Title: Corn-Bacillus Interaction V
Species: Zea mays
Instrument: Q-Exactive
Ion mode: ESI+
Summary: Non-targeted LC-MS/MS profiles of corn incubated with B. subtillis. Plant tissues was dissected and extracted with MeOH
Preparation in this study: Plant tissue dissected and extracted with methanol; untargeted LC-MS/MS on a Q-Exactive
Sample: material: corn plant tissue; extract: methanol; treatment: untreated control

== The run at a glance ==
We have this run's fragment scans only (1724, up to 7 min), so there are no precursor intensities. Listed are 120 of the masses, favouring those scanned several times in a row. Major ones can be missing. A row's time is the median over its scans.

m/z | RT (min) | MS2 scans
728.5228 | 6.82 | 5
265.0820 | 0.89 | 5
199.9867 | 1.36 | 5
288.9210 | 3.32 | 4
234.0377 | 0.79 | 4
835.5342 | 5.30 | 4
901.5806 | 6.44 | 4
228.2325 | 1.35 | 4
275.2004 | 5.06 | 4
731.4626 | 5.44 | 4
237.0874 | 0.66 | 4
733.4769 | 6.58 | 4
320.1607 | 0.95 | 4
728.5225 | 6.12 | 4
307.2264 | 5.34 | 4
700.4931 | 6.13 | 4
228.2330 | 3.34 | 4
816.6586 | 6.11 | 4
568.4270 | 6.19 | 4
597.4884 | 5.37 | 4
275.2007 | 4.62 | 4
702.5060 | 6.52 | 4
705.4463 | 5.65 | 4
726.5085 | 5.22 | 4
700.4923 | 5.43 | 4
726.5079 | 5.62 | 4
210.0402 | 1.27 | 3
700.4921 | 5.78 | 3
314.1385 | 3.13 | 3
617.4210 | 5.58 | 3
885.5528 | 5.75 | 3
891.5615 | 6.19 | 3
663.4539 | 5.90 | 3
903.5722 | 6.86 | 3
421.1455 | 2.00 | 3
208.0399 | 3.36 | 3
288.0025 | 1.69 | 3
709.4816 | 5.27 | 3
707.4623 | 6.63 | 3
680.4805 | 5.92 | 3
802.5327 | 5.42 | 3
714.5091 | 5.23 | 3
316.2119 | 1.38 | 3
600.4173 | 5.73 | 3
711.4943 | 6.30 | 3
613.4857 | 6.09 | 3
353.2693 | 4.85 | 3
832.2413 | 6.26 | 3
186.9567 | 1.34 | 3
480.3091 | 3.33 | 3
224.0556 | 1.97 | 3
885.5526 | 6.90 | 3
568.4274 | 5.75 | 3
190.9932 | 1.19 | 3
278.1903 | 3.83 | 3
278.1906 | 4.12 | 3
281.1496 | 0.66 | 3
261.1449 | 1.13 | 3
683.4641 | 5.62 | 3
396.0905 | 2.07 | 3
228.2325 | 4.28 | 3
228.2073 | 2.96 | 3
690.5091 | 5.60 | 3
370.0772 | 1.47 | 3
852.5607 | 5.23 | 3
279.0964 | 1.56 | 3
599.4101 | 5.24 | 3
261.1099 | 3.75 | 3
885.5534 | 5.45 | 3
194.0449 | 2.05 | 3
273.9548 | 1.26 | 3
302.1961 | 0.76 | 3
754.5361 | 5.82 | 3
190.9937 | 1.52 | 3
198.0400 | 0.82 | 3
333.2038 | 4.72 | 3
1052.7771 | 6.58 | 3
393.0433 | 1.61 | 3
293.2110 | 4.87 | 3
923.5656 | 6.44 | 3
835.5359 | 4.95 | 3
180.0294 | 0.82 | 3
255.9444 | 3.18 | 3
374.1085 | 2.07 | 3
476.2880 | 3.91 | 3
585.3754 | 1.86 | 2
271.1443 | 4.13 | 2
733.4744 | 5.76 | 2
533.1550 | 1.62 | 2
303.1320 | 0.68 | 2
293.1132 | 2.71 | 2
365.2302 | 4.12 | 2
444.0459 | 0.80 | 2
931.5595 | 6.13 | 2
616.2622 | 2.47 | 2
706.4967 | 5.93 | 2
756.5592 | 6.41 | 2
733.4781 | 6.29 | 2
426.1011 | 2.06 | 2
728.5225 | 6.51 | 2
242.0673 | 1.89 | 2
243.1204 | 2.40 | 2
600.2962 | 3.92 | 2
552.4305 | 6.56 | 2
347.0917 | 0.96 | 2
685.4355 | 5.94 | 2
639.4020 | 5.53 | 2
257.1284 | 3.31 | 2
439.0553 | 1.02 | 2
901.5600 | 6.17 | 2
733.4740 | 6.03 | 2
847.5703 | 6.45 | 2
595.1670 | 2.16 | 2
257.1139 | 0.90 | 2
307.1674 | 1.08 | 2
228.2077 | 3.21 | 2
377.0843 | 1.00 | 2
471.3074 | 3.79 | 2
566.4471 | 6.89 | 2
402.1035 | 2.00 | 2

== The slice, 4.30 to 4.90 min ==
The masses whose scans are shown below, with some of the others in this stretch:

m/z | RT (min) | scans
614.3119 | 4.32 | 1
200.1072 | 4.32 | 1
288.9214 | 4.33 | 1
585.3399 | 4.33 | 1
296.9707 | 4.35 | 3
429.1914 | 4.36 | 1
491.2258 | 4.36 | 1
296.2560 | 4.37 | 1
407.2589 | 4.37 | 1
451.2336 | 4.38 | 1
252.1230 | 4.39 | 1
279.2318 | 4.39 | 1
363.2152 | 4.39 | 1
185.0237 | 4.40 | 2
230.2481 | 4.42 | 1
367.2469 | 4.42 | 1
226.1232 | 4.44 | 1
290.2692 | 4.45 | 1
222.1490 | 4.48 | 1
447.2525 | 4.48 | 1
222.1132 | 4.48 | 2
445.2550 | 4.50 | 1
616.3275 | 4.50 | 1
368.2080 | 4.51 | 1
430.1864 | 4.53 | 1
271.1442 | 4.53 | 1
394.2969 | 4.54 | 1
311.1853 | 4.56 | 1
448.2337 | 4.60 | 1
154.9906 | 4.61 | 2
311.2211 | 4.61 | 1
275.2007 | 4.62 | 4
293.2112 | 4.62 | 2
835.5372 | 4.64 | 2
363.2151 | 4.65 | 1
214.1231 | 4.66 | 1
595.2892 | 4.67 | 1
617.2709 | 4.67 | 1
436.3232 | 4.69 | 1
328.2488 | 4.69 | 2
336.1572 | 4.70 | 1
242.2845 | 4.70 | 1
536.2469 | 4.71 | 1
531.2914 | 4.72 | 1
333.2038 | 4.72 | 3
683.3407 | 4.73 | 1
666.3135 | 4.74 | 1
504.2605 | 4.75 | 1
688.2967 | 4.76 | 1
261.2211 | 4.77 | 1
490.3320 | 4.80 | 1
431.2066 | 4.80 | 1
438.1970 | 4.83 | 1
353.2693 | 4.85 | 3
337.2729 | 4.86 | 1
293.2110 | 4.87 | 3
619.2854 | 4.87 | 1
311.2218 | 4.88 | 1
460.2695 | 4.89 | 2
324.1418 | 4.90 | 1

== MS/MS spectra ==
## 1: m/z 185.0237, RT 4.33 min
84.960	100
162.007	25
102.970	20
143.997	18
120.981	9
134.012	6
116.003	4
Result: Likely calcium adduct ion: CaC5H9N2O3+. Estimated probability 0.93.

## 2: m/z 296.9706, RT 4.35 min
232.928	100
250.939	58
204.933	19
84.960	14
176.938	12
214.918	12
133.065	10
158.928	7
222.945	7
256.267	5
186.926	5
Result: Reads as inorganic or metal-containing ion. Estimated probability 0.80.

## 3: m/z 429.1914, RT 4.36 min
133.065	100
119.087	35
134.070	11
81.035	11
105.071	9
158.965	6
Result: Tentative composition C24H29O7+. A better scan would help confirm this. Estimated probability 0.73.
Peaks:
- 81.035: C5H5O+
- 133.065: C9H9O+

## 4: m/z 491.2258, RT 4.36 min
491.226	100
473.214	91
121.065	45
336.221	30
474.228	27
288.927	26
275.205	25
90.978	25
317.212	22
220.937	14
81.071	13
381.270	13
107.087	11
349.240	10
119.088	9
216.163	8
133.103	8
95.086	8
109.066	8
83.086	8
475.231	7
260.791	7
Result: Tentative composition C24H36NaO9+. This ion alone may not settle the call. Estimated probability 0.62.
Peaks:
- 81.071: C6H9+
- 83.086: C6H11+
- 95.086: C7H11+
- 121.065: C8H9O+
- 317.212: C20H29O3+
- 349.240: C21H33O4+
- 473.214: C24H34NaO8+
- 491.226: C24H36NaO9+ (precursor)

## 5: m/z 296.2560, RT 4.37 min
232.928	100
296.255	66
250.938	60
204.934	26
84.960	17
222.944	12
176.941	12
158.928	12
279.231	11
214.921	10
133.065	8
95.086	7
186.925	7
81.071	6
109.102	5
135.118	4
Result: By mass alone: 95.086 C7H11+, 81.071 C6H9+. Formula: undetermined. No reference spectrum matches.

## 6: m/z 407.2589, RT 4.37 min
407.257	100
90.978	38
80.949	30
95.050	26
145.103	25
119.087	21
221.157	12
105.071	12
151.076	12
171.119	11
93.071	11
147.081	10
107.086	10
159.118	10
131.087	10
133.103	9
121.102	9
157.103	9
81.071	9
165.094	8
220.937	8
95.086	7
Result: Tentative composition C27H35O3+.

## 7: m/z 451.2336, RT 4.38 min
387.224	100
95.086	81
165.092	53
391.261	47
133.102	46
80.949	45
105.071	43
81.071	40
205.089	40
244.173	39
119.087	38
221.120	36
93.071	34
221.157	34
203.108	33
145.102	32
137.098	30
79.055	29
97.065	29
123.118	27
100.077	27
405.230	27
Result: Tentative composition C24H35O8+.

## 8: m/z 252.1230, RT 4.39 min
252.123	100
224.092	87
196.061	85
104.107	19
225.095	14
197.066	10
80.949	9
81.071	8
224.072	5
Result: [M+H]+ of C13H17NO4, probably CCOC(=O)c1cc(C(=O)OCC)c(C)nc1C. Estimated probability 0.74.
Candidates for C13H17NO4 [M+H]+, with the chance of each:
- CCOC(=O)c1cc(C(=O)OCC)c(C)nc1C: 0.74
- not listed: 0.26
Peaks:
- 81.071: C6H9+
- 104.107: C5H14NO+
- 196.061: C9H10NO4+
- 224.092: C11H14NO4+
- 252.123: C13H18NO4+ (precursor)

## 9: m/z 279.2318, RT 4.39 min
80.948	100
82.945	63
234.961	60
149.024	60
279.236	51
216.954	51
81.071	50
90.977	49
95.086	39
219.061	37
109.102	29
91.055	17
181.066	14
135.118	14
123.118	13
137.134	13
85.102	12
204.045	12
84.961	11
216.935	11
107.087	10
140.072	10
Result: Tentative composition C18H31O2+. A better scan would help confirm this.

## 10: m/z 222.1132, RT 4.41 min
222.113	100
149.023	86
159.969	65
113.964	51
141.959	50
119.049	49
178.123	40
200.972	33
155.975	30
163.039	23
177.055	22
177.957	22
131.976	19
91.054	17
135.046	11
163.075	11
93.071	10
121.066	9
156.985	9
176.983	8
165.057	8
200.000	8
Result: Ion formula C12H16NO3+; adduct and structure open. A better scan would help confirm this.

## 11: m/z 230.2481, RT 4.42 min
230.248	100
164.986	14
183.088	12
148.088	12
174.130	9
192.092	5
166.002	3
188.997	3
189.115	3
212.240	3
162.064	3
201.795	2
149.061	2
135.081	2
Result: Ion formula C14H32NO+; adduct and structure open. A better scan would help confirm this.

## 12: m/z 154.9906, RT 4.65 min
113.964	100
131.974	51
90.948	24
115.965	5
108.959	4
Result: Reads as inorganic or metal-containing ion. Estimated probability 0.80.

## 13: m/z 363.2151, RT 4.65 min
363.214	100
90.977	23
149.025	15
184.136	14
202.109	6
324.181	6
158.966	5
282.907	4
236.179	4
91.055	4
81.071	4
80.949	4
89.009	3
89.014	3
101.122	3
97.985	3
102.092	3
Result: Tentative composition C19H32NaO5+. A better scan would help confirm this.

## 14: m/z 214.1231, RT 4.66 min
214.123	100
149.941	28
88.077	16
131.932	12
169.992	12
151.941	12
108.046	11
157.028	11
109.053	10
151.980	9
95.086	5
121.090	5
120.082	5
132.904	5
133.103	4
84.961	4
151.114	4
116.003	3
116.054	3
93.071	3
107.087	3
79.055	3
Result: Likely formula C14H15NO ([M+H]+, ion C14H16NO+).

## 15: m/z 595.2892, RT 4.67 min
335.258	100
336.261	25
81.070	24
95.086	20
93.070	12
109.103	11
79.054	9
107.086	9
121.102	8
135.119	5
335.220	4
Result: Probably LPI 18:3, C27H47O12P, as [M+H]+. Estimated probability 0.73.
Peaks:
- 79.054: C6H7+
- 81.070: C6H9+
- 93.070: C7H9+
- 95.086: C7H11+
- 107.086: C8H11+
- 121.102: C9H13+
- 335.220: C20H31O4+
- 335.258: C21H35O3+

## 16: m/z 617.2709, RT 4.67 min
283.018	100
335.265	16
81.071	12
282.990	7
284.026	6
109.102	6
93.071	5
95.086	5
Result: Appears at about the same time as scan 15, and together they fit one molecule, C27H47O12P, as [M+H]+ there and [M+Na]+ here. Tentatively the lipid LPI 18:3 (C27H47O12P, [M+Na]+). Estimated probability 0.64.
Peaks:
- 81.071: C6H9+
- 93.071: C7H9+
- 95.086: C7H11+
- 109.102: C8H13+
- 283.018: C6H13NaO9P+

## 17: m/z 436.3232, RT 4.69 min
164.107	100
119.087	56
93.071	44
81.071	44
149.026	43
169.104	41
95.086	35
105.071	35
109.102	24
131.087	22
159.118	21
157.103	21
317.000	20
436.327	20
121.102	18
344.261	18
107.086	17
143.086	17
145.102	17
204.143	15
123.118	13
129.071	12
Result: By mass alone: 145.102 C11H13+, 143.086 C11H11+, 123.118 C9H15+, 121.102 C9H13+, 107.086 C8H11+, 105.071 C8H9+, 95.086 C7H11+, 93.071 C7H9+, 81.071 C6H9+. Formula: undetermined. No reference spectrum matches.

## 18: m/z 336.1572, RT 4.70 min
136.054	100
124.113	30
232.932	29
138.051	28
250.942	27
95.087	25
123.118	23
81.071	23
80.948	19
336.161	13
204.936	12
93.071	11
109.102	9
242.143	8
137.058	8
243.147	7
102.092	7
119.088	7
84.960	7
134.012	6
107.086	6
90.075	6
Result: By mass alone: 109.102 C8H13+, 107.086 C8H11+, 102.092 C5H12NO+, 93.071 C7H9+, 81.071 C6H9+. Formula: undetermined. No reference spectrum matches.

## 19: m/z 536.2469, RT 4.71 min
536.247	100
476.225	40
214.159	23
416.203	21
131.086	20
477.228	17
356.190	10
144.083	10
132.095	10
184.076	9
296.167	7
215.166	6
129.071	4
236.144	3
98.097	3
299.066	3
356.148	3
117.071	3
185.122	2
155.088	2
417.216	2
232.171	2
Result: Neutral losses: C2H4O2 to 476.225. By mass alone: 131.086 C10H11+, 129.071 C10H9+, 117.071 C9H9+, 98.097 C6H12N+. Formula: undetermined. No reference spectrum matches.

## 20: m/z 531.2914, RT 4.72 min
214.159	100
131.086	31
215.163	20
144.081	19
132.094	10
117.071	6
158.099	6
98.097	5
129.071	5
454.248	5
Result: By mass alone: 144.081 C10H10N+, 131.086 C10H11+, 98.097 C6H12N+. Formula: undetermined. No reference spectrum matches.

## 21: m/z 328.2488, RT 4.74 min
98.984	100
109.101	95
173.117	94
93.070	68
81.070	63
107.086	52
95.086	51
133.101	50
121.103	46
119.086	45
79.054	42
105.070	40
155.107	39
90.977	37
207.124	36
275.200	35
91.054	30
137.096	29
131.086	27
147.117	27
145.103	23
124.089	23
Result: Ion formula C18H34NO4+; adduct and structure open. Estimated probability 1.00.
Peaks:
- 79.054: C6H7+
- 81.070: C6H9+
- 91.054: C7H7+
- 93.070: C7H9+
- 95.086: C7H11+
- 105.070: C8H9+
- 107.086: C8H11+
- 109.101: C8H13+
- 119.086: C9H11+
- 131.086: C10H11+
- 133.101: C10H13+
- 137.096: C9H13O+
- 147.117: C11H15+
- 155.107: C9H15O2+
- 173.117: C9H17O3+
- 275.200: C18H27O2+

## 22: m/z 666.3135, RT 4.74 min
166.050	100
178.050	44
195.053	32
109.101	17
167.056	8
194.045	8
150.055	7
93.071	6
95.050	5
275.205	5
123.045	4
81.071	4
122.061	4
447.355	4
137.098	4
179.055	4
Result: By mass alone: 109.101 C8H13+, 95.050 C6H7O+, 93.071 C7H9+. Formula: undetermined. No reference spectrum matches.

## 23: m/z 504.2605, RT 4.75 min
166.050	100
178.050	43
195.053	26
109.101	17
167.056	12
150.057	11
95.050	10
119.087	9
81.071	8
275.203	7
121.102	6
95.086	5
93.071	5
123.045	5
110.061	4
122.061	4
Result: By mass alone: 121.102 C9H13+, 109.101 C8H13+, 95.050 C6H7O+, 81.071 C6H9+. Formula: undetermined. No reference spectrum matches.

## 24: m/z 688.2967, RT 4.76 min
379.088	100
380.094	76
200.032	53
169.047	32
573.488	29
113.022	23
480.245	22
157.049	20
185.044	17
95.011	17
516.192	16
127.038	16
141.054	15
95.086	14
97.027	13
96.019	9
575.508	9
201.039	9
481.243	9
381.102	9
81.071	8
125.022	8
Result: By mass alone: 96.019 C3H2N3O+, 95.086 C7H11+, 81.071 C6H9+. Formula: undetermined. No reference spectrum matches.

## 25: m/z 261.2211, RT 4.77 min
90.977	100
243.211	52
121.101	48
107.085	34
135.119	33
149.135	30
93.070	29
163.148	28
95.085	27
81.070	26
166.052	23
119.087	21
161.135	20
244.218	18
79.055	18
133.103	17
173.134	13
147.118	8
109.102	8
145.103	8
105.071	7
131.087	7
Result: Neutral losses: H2O to 243.211. By mass alone: 163.148 C12H19+, 131.087 C10H11+, 121.101 C9H13+, 109.102 C8H13+, 107.085 C8H11+, 105.071 C8H9+, 95.085 C7H11+, 93.070 C7H9+, 81.070 C6H9+, 79.055 C6H7+. Formula: undetermined. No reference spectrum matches.

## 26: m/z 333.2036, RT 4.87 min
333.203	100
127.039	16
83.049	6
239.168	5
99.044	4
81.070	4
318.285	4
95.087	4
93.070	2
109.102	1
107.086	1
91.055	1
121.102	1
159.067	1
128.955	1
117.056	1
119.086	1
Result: Likely formula C18H30O4 ([M+Na]+, ion C18H30NaO4+). This ion alone may not settle the call. Estimated probability 0.81.
Peaks:
- 81.070: C6H9+
- 83.049: C5H7O+
- 91.055: C7H7+
- 93.070: C7H9+
- 95.087: C7H11+
- 99.044: C5H7O2+
- 107.086: C8H11+
- 109.102: C8H13+
- 119.086: C9H11+
- 127.039: C6H7O3+
- 333.203: C18H30NaO4+ (precursor)

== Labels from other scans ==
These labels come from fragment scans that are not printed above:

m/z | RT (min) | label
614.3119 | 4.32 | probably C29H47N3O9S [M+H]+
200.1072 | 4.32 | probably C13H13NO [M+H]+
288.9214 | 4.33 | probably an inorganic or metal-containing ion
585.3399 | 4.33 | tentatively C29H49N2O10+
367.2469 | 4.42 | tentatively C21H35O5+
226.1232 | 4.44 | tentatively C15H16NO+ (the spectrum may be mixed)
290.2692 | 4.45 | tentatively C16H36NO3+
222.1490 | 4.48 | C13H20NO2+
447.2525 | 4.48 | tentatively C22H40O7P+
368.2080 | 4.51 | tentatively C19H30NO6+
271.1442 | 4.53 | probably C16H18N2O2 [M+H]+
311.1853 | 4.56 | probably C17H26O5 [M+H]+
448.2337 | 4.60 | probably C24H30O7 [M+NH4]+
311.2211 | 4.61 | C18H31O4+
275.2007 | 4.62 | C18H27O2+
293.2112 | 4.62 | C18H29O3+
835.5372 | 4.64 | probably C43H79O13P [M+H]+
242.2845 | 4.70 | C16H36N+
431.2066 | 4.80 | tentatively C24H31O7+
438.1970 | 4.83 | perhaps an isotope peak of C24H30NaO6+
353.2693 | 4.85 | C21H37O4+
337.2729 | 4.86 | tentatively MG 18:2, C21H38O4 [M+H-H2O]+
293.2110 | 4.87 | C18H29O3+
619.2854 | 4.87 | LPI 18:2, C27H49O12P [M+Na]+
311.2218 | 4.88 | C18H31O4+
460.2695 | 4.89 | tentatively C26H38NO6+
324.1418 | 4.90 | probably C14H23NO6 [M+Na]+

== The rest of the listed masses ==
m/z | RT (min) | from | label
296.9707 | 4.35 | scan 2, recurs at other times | probably an inorganic or metal-containing ion (perhaps background, or a peak's tail)
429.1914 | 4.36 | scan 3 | tentatively C24H29O7+
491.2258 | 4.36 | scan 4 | tentatively C24H36NaO9+
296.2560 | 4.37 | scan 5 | no label
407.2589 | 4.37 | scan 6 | tentatively C27H35O3+
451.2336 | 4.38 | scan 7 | tentatively C24H35O8+
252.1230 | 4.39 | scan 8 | likely CCOC(=O)c1cc(C(=O)OCC)c(C)nc1C, C13H17NO4 [M+H]+
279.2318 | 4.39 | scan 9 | tentatively C18H31O2+
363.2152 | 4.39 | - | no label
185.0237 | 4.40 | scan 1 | probably a calcium adduct ion
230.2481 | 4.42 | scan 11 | probably C14H32NO+
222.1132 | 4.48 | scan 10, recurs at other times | probably C12H16NO3+ (perhaps background, or a peak's tail)
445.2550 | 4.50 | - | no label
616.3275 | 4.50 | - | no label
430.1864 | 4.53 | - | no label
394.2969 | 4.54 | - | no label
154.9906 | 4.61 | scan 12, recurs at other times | probably an inorganic or metal-containing ion (perhaps background, or a peak's tail)
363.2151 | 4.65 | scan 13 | tentatively C19H32NaO5+
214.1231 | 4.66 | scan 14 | probably C14H15NO [M+H]+
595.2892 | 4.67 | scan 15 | likely LPI 18:3, C27H47O12P [M+H]+
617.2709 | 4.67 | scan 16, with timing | probably [M+Na]+ of the molecule that gives 595.2892 (likely LPI 18:3)
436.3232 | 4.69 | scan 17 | no label
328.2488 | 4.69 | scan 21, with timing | probably [M+NH4]+ of the molecule that gives 333.2038 (C18H30O4)
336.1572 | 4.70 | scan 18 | no label
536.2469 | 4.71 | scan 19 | no label
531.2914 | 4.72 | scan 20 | no label
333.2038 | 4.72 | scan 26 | probably C18H30O4 [M+Na]+
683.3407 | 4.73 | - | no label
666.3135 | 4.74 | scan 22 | no label
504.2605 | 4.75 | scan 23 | no label
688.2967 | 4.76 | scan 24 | no label
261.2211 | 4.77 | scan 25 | no label
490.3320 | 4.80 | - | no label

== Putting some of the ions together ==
- At 4.67 min, 2 masses probably come from one molecule, likely LPI 18:3 (C27H47O12P): 595.2892 [M+H]+ and 617.2709 [M+Na]+.
- At 4.72 min, 2 masses probably come from one molecule, C18H30O4: 333.2038 [M+Na]+ and 328.2488 [M+NH4]+.